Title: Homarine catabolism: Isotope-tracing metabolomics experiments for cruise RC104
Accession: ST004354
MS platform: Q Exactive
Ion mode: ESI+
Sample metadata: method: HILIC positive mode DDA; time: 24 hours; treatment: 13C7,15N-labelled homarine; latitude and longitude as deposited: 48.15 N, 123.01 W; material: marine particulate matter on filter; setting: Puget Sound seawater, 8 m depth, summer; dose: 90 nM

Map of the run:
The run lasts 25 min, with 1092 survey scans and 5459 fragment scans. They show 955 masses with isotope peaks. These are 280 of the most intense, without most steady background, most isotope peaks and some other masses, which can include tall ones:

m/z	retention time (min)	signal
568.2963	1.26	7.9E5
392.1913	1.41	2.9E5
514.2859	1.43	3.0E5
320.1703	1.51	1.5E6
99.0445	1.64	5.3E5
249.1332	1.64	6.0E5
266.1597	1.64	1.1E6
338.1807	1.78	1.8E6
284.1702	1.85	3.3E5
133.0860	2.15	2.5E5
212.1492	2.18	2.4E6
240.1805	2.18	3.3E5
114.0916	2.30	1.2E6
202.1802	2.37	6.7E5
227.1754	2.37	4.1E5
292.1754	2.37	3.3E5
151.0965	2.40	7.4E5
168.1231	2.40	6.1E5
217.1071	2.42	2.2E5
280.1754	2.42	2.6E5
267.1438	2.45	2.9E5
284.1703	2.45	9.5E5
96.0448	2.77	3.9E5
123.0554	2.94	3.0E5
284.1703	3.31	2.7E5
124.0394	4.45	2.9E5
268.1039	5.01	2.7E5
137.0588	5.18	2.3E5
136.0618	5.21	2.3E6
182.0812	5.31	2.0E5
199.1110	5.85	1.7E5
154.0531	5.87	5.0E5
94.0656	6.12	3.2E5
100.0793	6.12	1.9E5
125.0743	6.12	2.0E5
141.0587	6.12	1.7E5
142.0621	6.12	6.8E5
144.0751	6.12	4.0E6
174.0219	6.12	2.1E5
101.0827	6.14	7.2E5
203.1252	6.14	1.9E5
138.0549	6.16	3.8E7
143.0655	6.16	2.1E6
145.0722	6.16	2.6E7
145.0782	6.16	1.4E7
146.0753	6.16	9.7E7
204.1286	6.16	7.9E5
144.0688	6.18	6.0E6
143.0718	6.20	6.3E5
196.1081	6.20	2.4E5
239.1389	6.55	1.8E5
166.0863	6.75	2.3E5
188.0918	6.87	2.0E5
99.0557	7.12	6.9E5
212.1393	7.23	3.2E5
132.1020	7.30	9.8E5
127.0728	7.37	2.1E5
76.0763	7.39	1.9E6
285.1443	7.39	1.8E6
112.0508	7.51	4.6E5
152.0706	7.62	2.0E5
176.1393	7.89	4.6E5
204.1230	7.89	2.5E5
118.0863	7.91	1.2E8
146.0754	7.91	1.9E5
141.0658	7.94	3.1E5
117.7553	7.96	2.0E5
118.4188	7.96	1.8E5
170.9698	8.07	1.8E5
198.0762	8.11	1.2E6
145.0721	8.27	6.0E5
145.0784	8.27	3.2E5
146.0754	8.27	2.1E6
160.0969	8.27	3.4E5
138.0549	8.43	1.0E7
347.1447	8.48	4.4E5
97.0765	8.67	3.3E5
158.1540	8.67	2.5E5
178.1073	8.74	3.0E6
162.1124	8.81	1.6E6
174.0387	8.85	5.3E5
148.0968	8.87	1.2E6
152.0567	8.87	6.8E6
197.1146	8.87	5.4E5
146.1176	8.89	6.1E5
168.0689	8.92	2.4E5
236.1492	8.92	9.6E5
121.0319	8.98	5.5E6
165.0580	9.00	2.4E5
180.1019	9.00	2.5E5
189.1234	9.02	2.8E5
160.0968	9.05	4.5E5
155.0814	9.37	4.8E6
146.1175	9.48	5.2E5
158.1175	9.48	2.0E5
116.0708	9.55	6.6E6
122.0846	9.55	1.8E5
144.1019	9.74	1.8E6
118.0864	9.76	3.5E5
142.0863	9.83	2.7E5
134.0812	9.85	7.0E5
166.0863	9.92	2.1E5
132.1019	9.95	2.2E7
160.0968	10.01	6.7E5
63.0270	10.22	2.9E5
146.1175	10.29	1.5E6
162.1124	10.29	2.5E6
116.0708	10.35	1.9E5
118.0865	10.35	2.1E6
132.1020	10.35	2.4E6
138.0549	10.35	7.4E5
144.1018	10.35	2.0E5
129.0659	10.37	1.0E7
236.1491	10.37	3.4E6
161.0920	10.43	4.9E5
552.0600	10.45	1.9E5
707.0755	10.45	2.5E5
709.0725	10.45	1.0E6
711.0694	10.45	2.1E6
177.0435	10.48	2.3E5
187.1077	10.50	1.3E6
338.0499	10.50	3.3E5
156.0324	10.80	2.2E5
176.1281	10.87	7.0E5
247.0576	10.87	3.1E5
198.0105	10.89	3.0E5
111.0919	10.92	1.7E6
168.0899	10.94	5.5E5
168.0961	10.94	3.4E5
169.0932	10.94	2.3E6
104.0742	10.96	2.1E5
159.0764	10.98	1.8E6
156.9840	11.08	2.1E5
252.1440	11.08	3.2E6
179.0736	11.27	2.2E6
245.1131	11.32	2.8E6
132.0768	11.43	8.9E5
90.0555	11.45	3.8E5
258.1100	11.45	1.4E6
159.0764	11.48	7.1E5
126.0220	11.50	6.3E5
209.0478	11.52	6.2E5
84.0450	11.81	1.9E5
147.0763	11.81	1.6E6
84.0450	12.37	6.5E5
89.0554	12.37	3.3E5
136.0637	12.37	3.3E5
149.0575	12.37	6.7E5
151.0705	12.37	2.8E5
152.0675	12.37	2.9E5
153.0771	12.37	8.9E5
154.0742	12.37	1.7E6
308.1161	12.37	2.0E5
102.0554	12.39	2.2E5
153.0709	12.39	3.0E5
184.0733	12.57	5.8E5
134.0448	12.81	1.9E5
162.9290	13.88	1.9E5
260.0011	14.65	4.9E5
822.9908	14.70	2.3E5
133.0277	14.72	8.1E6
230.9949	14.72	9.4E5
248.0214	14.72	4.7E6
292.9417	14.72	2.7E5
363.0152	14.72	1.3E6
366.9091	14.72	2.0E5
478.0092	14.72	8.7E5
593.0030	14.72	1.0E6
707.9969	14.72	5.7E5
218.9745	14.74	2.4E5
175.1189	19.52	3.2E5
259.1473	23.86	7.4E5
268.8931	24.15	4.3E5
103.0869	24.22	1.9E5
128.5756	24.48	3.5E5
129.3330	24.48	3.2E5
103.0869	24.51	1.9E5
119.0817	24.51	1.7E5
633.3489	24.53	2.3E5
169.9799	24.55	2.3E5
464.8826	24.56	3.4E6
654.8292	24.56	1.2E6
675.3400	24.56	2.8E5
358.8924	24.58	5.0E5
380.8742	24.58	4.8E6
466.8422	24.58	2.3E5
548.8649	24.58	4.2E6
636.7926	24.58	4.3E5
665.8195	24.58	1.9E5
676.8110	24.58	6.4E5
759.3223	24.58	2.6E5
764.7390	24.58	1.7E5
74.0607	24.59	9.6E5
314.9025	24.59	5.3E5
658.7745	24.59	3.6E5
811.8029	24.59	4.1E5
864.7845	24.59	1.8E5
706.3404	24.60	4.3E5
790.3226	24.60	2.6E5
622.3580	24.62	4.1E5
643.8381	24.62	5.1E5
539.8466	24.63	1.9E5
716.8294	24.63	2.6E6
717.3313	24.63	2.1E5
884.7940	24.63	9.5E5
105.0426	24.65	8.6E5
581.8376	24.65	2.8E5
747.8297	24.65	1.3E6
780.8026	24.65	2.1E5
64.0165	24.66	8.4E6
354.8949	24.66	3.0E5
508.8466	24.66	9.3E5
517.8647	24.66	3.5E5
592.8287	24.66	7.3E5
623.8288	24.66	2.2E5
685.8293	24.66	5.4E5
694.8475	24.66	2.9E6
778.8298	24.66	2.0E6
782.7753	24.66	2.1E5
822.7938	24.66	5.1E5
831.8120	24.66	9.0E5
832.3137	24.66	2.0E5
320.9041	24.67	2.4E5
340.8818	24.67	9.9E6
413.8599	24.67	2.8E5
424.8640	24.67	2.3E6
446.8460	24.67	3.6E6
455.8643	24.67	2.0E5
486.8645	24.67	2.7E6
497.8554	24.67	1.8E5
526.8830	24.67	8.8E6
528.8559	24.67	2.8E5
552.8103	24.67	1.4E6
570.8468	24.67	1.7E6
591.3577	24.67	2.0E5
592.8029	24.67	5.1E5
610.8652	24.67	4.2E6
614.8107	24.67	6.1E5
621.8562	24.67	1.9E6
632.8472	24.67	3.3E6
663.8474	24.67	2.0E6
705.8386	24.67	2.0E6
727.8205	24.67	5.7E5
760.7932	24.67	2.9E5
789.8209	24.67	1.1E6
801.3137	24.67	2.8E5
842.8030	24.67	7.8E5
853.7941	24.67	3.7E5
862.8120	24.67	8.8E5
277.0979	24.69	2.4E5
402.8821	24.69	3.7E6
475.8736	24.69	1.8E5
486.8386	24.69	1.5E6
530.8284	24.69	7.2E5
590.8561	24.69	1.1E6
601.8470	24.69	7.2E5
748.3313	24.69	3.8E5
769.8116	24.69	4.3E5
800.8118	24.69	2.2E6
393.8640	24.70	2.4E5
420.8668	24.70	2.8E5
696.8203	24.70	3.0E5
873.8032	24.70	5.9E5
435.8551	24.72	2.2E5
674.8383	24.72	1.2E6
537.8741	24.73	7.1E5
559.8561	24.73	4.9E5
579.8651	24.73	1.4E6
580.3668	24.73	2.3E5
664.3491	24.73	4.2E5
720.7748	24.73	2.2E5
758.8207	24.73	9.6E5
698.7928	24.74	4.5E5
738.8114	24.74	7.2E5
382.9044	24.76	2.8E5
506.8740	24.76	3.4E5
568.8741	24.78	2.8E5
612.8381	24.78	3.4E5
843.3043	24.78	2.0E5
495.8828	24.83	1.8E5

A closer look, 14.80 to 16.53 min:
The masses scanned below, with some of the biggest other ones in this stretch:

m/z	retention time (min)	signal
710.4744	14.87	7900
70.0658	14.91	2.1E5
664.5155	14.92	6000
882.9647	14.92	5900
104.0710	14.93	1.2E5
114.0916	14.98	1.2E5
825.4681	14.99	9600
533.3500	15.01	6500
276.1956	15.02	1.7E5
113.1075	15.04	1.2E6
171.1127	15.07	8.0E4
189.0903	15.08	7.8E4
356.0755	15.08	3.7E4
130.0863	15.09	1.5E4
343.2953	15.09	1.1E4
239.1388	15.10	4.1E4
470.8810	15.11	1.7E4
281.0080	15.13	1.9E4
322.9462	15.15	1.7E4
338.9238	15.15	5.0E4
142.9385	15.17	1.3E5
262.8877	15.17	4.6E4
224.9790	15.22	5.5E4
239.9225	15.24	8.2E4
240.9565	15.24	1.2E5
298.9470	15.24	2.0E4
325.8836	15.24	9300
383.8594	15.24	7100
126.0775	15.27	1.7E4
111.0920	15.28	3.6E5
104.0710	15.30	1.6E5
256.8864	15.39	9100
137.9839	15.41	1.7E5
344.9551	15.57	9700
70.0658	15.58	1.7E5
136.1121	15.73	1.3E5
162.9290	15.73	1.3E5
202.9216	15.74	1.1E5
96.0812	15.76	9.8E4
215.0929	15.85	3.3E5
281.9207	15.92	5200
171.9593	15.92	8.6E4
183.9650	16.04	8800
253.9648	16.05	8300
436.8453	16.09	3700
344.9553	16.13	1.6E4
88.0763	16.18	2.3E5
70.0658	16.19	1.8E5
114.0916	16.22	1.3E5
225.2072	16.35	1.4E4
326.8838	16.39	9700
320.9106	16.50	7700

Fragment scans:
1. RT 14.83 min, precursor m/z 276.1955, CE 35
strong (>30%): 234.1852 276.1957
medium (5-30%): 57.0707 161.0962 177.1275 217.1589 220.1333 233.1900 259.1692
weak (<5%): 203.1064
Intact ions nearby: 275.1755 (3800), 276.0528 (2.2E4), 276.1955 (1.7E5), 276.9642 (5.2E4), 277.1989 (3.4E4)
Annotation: The ion is C17H26NO2+.
Annotated peaks:
- 57.0707 C4H9+
- 161.0962 C11H13O+
- 177.1275 C12H17O+ loss of C5H9NO
- 217.1589 C15H21O+ loss of C2H5NO
- 220.1333 C13H18NO2+ loss of C4H8
- 233.1900 C16H25O+ loss of HNCO
- 234.1852 C15H24NO+ loss of C2H2O
- 259.1692 C17H23O2+ loss of NH3
- 276.1957 C17H26NO2+ (precursor)
Ranked candidates for C17H25NO2 [M+H]+:
- CC(C)(C)c1cc(C2CC(=O)N2)cc(C(C)(C)C)c1O (in silico) 0.10
- 3-(3,5-ditert-butyl-2-hydroxyphenyl)prop-2-enamide, CC(C)(C)c1cc(C=CC(N)=O)c(O)c(C(C)(C)C)c1 0.03
- other 0.87

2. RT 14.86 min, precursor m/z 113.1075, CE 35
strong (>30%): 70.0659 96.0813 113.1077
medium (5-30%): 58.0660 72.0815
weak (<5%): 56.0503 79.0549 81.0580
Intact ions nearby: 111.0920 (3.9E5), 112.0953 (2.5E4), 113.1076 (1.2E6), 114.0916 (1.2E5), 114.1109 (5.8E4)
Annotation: Ion C6H13N2+, likely [M+H]+ of C6H12N2; structure open.
Annotated peaks:
- 56.0503 C3H6N+ loss of C3H7N
- 58.0660 C3H8N+ loss of C3H5N
- 70.0659 C4H8N+ loss of C2H5N
- 72.0815 C4H10N+ loss of C2H3N
- 96.0813 C6H10N+ loss of NH3
- 113.1077 C6H13N2+ (precursor)

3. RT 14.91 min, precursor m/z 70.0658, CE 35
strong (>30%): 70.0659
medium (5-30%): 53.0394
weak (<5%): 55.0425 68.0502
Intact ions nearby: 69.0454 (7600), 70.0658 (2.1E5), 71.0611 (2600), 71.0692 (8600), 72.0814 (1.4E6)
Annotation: Tentative composition C4H8N+.
Annotated peaks:
- 53.0394 C4H5+ loss of NH3
- 70.0659 C4H8N+ (precursor)

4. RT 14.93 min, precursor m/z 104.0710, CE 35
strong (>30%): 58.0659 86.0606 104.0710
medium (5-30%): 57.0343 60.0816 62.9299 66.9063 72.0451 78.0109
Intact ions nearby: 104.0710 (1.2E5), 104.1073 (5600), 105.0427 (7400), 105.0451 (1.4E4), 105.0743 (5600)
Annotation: Ion C4H10NO2+, likely [M+H]+ of C4H9NO2; structure open. Likely class: Carboxylic acids and derivatives.
Annotated peaks:
- 57.0343 C3H5O+ loss of CH5NO
- 58.0659 C3H8N+ loss of CH2O2
- 60.0816 C3H10N+ loss of CO2
- 72.0451 C3H6NO+ loss of CH4O
- 86.0606 C4H8NO+ loss of H2O
- 104.0710 C4H10NO2+ (precursor)
Ranked candidates for C4H9NO2 [M+H]+:
- 3-aminoisobutanoic acid, CC(CN)C(=O)O 0.46
- other 0.54

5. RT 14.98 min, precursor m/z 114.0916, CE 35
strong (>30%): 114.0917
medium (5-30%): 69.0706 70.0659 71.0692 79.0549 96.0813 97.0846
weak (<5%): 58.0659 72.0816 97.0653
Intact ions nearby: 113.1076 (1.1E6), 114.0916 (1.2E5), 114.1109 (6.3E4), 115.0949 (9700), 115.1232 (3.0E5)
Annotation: Ion C6H12NO+, likely [M+H]+ of C6H11NO; structure open.
Annotated peaks:
- 58.0659 C3H8N+ loss of C3H4O
- 69.0706 C5H9+ loss of CH3NO
- 70.0659 C4H8N+ loss of C2H4O
- 72.0816 C4H10N+ loss of C2H2O
- 79.0549 C6H7+ loss of H2O + NH3
- 96.0813 C6H10N+ loss of H2O
- 97.0653 C6H9O+ loss of NH3
- 114.0917 C6H12NO+ (precursor)
Ranked candidates:
- Caprolactam, OC1=NCCCCC1 as [M+H]+ 0.11
- 3-iminohexan-2-one, CCCC(=N)C(C)=O as [M+H]+ 0.11
- Aminocaproic acid, NCCCCCC(=O)O as [M+H-H2O]+ 0.09
- Leucine, CC(C)CC(N)C(=O)O as [M+H-H2O]+ 0.03
- other 0.66

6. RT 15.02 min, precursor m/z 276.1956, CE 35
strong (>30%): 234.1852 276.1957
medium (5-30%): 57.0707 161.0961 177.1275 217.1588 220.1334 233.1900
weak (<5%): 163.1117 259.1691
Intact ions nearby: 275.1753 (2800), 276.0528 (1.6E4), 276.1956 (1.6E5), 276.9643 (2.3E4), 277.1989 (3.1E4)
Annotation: The ion is C17H26NO2+.
Annotated peaks:
- 57.0707 C4H9+
- 161.0961 C11H13O+
- 177.1275 C12H17O+ loss of C5H9NO
- 217.1588 C15H21O+ loss of C2H5NO
- 220.1334 C13H18NO2+ loss of C4H8
- 233.1900 C16H25O+ loss of HNCO
- 234.1852 C15H24NO+ loss of C2H2O
- 259.1691 C17H23O2+ loss of NH3
- 276.1957 C17H26NO2+ (precursor)
Ranked candidates for C17H25NO2 [M+H]+:
- CC(C)(C)c1cc(C2CC(=O)N2)cc(C(C)(C)C)c1O (in silico) 0.10
- 3-(3,5-ditert-butyl-2-hydroxyphenyl)prop-2-enamide, CC(C)(C)c1cc(C=CC(N)=O)c(O)c(C(C)(C)C)c1 0.03
- other 0.87

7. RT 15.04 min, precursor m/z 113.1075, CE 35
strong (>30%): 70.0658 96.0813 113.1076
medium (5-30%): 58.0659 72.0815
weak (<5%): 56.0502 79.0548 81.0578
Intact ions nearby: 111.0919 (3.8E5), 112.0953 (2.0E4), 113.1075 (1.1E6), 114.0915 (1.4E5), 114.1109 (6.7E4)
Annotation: Ion C6H13N2+, likely [M+H]+ of C6H12N2; structure open.
Annotated peaks:
- 58.0659 C3H8N+ loss of C3H5N
- 70.0658 C4H8N+ loss of C2H5N
- 72.0815 C4H10N+ loss of C2H3N
- 96.0813 C6H10N+ loss of NH3
- 113.1076 C6H13N2+ (precursor)

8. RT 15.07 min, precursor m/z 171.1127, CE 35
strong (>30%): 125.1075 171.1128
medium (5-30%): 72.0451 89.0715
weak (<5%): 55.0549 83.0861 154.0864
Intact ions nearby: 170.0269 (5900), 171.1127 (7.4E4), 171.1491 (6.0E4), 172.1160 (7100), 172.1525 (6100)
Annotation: Ion C8H15N2O2+, likely [M+H]+ of C8H14N2O2; structure open. Likely class: Carboxylic acids and derivatives.
Annotated peaks:
- 72.0451 C3H6NO+ loss of C5H9NO
- 83.0861 C6H11+ loss of C2H4N2O2
- 89.0715 C3H9N2O+ loss of C5H6O
- 125.1075 C7H13N2+ loss of CH2O2
- 171.1128 C8H15N2O2+ (precursor)

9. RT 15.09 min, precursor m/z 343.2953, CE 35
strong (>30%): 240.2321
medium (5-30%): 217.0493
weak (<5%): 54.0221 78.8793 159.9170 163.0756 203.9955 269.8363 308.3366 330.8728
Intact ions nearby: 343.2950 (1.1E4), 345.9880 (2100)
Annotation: The ion is C19H39N2O3+. Likely class: Carboxylic acids and derivatives.
Annotated peaks:
- 163.0756 C10H11O2+
- 240.2321 C15H30NO+

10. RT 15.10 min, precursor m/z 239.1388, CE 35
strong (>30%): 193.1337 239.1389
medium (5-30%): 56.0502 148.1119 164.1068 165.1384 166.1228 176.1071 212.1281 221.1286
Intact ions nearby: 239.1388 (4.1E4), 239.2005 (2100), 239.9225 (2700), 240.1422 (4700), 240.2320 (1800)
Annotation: The ion is C12H19N2O3+. Likely class: Carboxylic acids and derivatives.
Annotated peaks:
- 56.0502 C3H6N+
- 148.1119 C10H14N+ loss of C2H5NO3
- 164.1068 C10H14NO+ loss of C2H5NO2
- 165.1384 C10H17N2+ loss of C2H2O3
- 166.1228 C10H16NO+ loss of C2H3NO2
- 176.1071 C11H14NO+ loss of CH5NO2
- 193.1337 C11H17N2O+ loss of CH2O2
- 212.1281 C11H18NO3+ loss of HCN
- 221.1286 C12H17N2O2+ loss of H2O
- 239.1389 C12H19N2O3+ (precursor)
Ranked candidates for C12H18N2O3 [M+H]+:
- O=C(O)C1C2CNCC(C2)C2CCCC(=O)N21 0.04
- 2-amino-6-(2-formyl-5-methylpyrrol-1-yl)hexanoic acid, Cc1ccc(C=O)n1CCCCC(N)C(=O)O (in silico) 0.04
- O=C(O)C1CC2(CN1)CC1(CCCC1)NC2=O 0.03
- other 0.89

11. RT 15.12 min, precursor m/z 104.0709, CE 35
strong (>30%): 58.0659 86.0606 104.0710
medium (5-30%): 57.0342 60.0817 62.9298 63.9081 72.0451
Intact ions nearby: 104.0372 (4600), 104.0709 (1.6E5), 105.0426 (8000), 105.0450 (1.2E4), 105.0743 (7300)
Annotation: Ion C4H10NO2+, likely [M+H]+ of C4H9NO2; structure open. Likely class: Carboxylic acids and derivatives.
Annotated peaks:
- 57.0342 C3H5O+ loss of CH5NO
- 58.0659 C3H8N+ loss of CH2O2
- 60.0817 C3H10N+ loss of CO2
- 72.0451 C3H6NO+ loss of CH4O
- 86.0606 C4H8NO+ loss of H2O
- 104.0710 C4H10NO2+ (precursor)
Ranked candidates for C4H9NO2 [M+H]+:
- 3-aminoisobutanoic acid, CC(CN)C(=O)O 0.46
- other 0.54

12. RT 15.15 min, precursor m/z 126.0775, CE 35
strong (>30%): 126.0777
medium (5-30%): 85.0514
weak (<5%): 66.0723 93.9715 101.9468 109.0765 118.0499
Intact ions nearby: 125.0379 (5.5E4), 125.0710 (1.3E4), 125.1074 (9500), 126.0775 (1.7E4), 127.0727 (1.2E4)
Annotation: Tentative composition C4H8N5+.

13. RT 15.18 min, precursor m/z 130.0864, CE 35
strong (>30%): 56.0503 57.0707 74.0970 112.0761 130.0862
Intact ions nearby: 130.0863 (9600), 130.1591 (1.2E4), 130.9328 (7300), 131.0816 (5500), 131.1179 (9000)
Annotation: The ion is C6H12NO2+.
Annotated peaks:
- 56.0503 C3H6N+ loss of C3H6O2
- 57.0707 C4H9+ loss of C2H3NO2
- 74.0970 C4H12N+ loss of C2O2
- 112.0761 C6H10NO+ loss of H2O
- 130.0862 C6H12NO2+ (precursor)
Ranked candidates for C6H11NO2 [M+H]+:
- Isonipecotic acid, O=C(O)C1CCNCC1 0.14
- other 0.86

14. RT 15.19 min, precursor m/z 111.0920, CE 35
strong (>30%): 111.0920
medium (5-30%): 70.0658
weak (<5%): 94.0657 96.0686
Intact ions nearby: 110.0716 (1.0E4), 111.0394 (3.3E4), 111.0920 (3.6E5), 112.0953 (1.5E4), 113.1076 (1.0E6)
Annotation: The ion is C6H11N2+.
Annotated peaks:
- 70.0658 C4H8N+ loss of C2H3N
- 94.0657 C6H8N+ loss of NH3
- 111.0920 C6H11N2+ (precursor)

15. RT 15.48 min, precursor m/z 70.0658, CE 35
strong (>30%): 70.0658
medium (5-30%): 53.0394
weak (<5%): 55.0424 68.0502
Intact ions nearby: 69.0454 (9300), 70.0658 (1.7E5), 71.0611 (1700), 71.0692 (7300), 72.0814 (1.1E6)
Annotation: Tentative composition C4H8N+.
Annotated peaks:
- 53.0394 C4H5+ loss of NH3
- 70.0658 C4H8N+ (precursor)

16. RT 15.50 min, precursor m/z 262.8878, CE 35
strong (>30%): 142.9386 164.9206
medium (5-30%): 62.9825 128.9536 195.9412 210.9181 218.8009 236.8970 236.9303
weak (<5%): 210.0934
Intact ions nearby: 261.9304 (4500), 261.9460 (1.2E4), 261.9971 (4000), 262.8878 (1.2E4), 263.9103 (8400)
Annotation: Likely inorganic or metal-containing ion.

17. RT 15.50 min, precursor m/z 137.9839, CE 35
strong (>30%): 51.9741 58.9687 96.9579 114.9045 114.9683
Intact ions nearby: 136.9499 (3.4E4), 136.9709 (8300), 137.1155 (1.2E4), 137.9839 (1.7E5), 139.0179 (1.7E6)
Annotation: Likely inorganic or metal-containing ion.

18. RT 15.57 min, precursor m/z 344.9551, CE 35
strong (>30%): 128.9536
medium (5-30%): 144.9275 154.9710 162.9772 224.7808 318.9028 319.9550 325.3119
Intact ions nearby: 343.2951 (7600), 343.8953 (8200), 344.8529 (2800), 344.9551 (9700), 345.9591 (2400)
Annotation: Likely inorganic or metal-containing ion.

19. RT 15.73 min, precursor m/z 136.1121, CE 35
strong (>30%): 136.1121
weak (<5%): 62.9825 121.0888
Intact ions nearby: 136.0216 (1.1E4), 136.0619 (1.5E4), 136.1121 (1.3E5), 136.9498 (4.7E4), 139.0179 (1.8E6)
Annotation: The ion is C9H14N+. This scan alone may not settle the call.
Annotated peaks:
- 121.0888 C8H11N+•
- 136.1121 C9H14N+ (precursor)

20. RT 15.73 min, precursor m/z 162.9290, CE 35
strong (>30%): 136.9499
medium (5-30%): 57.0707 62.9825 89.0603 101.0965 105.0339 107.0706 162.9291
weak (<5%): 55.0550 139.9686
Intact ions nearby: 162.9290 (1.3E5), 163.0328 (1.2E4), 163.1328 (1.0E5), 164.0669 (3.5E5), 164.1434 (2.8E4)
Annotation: Unassigned.

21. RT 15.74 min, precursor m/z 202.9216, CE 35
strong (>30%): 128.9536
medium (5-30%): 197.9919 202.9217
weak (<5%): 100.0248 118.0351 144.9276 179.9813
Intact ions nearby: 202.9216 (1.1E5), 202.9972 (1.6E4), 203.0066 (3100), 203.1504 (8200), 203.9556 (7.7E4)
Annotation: Likely inorganic or metal-containing ion.

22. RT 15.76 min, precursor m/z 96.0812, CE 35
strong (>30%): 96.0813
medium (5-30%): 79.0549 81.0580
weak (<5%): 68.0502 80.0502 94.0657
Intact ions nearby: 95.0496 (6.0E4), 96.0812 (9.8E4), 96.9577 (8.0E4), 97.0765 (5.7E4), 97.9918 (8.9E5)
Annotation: Neutral losses: NH3 to 79.0549, C2H4 to 68.0502. By mass alone: 94.0657 C6H8N+, 80.0502 C5H6N+, 79.0549 C6H7+.

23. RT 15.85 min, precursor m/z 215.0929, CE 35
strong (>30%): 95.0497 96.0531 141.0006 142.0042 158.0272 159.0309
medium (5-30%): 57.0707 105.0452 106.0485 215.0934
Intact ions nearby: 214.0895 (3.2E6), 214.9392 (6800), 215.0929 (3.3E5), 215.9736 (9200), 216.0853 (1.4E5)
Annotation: Neutral losses: C4H8 to 159.0309. By mass alone: 105.0452 C6H5N2+, 95.0497 C6H7O+.

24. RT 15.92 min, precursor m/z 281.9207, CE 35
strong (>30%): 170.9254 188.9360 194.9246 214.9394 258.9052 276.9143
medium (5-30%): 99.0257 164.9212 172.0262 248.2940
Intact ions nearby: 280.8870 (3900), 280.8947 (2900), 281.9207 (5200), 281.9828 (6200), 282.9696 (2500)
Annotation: Likely inorganic or metal-containing ion. The spectrum may be mixed.

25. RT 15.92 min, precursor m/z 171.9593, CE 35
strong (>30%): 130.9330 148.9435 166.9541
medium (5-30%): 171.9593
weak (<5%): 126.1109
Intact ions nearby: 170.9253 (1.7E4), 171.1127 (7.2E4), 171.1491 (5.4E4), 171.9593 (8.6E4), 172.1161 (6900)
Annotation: Likely inorganic or metal-containing ion.

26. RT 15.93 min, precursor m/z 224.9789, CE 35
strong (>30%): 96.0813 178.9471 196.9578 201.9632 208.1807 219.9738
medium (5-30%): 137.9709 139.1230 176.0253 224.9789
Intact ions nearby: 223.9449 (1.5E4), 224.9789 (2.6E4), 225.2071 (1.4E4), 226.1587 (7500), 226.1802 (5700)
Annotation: Not annotated.

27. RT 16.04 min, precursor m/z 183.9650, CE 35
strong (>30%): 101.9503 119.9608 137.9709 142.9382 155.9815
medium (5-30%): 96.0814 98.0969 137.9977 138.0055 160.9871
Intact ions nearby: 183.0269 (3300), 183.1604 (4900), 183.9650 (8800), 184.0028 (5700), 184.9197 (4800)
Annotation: Not annotated. The spectrum may be mixed.

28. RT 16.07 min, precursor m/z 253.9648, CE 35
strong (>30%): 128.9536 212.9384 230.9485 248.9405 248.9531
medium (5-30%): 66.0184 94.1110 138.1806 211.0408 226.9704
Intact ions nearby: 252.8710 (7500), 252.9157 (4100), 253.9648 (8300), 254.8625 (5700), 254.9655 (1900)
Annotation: Likely inorganic or metal-containing ion.

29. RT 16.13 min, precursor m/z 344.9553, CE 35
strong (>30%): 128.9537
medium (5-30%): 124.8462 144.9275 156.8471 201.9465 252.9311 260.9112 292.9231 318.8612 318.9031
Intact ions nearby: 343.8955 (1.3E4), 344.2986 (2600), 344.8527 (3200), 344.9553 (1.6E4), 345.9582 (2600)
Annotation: Likely inorganic or metal-containing ion.

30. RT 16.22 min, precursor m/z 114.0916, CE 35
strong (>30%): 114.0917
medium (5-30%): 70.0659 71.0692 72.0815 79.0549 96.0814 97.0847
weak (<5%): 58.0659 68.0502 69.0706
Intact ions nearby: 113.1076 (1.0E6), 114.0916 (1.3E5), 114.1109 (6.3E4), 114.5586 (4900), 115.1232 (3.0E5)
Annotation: Ion C6H12NO+, likely [M+H]+ of C6H11NO; structure open.
Annotated peaks:
- 58.0659 C3H8N+ loss of C3H4O
- 68.0502 C4H6N+ loss of C2H6O
- 69.0706 C5H9+ loss of CH3NO
- 70.0659 C4H8N+ loss of C2H4O
- 72.0815 C4H10N+ loss of C2H2O
- 79.0549 C6H7+ loss of H2O + NH3
- 96.0814 C6H10N+ loss of H2O
- 114.0917 C6H12NO+ (precursor)
Ranked candidates:
- Caprolactam, OC1=NCCCCC1 as [M+H]+ 0.11
- 3-iminohexan-2-one, CCCC(=N)C(C)=O as [M+H]+ 0.11
- Aminocaproic acid, NCCCCCC(=O)O as [M+H-H2O]+ 0.09
- Leucine, CC(C)CC(N)C(=O)O as [M+H-H2O]+ 0.03
- other 0.66

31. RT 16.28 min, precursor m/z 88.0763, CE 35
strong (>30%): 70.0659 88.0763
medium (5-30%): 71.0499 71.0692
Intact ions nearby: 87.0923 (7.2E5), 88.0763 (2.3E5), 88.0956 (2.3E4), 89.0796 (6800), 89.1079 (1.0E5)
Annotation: Neutral losses: NH3 to 71.0499, H2O to 70.0659.

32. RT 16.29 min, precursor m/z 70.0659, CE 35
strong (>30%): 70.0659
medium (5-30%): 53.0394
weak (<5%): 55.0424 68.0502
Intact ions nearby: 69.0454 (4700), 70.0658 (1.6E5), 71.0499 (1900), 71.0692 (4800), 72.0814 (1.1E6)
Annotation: Tentative composition C4H8N+.
Annotated peaks:
- 53.0394 C4H5+ loss of NH3
- 70.0659 C4H8N+ (precursor)

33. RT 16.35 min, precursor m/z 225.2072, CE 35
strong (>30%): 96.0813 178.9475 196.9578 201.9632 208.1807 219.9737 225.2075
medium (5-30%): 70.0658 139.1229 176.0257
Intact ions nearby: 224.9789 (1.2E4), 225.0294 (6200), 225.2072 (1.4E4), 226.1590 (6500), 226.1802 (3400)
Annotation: Tentative composition C12H25N4+. The call may need more than this one scan. Some main peaks are unassigned, so the spectrum may be mixed. The spectrum may be mixed.

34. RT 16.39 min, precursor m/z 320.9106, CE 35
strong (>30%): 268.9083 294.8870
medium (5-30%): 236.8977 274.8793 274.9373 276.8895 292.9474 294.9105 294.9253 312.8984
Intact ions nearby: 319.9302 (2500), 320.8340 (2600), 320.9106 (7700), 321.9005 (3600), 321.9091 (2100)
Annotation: Likely inorganic or metal-containing ion.

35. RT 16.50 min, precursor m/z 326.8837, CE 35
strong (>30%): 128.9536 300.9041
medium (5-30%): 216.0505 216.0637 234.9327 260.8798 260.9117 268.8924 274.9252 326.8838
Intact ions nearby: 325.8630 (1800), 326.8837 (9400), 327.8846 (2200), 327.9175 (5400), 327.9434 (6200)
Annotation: Likely inorganic or metal-containing ion.

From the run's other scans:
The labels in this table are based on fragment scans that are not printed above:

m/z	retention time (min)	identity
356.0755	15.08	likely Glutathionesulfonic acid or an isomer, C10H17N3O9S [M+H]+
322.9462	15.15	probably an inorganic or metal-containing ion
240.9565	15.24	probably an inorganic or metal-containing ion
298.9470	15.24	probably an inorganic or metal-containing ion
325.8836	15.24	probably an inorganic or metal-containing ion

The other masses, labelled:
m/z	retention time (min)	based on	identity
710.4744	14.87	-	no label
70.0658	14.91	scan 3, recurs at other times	tentatively C4H8N+ (perhaps background, or a peak's tail)
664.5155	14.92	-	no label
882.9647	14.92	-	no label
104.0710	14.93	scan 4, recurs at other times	probably C4H9NO2 [M+H]+ (perhaps background, or a peak's tail)
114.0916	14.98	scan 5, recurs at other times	probably C6H11NO [M+H]+ (perhaps background, or a peak's tail)
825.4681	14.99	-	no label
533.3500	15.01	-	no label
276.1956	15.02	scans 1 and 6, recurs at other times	C17H26NO2+ (perhaps background, or a peak's tail)
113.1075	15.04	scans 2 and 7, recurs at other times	probably C6H12N2 [M+H]+ (perhaps background, or a peak's tail)
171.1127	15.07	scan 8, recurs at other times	probably C8H14N2O2 [M+H]+ (perhaps background, or a peak's tail)
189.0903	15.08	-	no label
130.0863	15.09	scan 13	C6H12NO2+
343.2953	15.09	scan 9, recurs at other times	C19H39N2O3+ (perhaps background, or a peak's tail)
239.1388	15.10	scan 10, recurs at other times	C12H19N2O3+ (perhaps background, or a peak's tail)
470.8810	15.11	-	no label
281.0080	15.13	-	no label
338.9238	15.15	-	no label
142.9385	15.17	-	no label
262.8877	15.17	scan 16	probably an inorganic or metal-containing ion
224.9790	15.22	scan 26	no label
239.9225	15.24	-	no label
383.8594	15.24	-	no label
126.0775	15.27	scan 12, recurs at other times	tentatively C4H8N5+ (perhaps background, or a peak's tail)
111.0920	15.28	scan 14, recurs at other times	C6H11N2+ (perhaps background, or a peak's tail)
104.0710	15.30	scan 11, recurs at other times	probably C4H9NO2 [M+H]+ (perhaps background, or a peak's tail)
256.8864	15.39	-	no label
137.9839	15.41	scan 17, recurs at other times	probably an inorganic or metal-containing ion (perhaps background, or a peak's tail)
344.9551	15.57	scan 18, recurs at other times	probably an inorganic or metal-containing ion (perhaps background, or a peak's tail)
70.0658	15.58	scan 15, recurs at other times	tentatively C4H8N+ (perhaps background, or a peak's tail)
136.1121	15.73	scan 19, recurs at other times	probably C9H14N+ (perhaps background, or a peak's tail)
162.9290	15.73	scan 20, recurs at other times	no label (perhaps background, or a peak's tail)
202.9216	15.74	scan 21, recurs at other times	probably an inorganic or metal-containing ion (perhaps background, or a peak's tail)
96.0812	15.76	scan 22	no label
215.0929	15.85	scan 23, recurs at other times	no label (perhaps background, or a peak's tail)
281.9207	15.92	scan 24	probably an inorganic or metal-containing ion
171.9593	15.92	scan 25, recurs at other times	probably an inorganic or metal-containing ion (perhaps background, or a peak's tail)
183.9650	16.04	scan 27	no label
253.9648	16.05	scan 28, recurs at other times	probably an inorganic or metal-containing ion (perhaps background, or a peak's tail)
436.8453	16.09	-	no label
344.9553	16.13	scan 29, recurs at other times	probably an inorganic or metal-containing ion (perhaps background, or a peak's tail)
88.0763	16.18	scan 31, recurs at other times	no label (perhaps background, or a peak's tail)
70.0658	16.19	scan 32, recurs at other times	tentatively C4H8N+ (perhaps background, or a peak's tail)
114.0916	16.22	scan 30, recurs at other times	probably C6H11NO [M+H]+ (perhaps background, or a peak's tail)
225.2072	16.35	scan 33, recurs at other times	tentatively C12H25N4+ (the spectrum may be mixed) (perhaps background, or a peak's tail)
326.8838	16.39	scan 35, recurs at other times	probably an inorganic or metal-containing ion (perhaps background, or a peak's tail)
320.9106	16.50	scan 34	probably an inorganic or metal-containing ion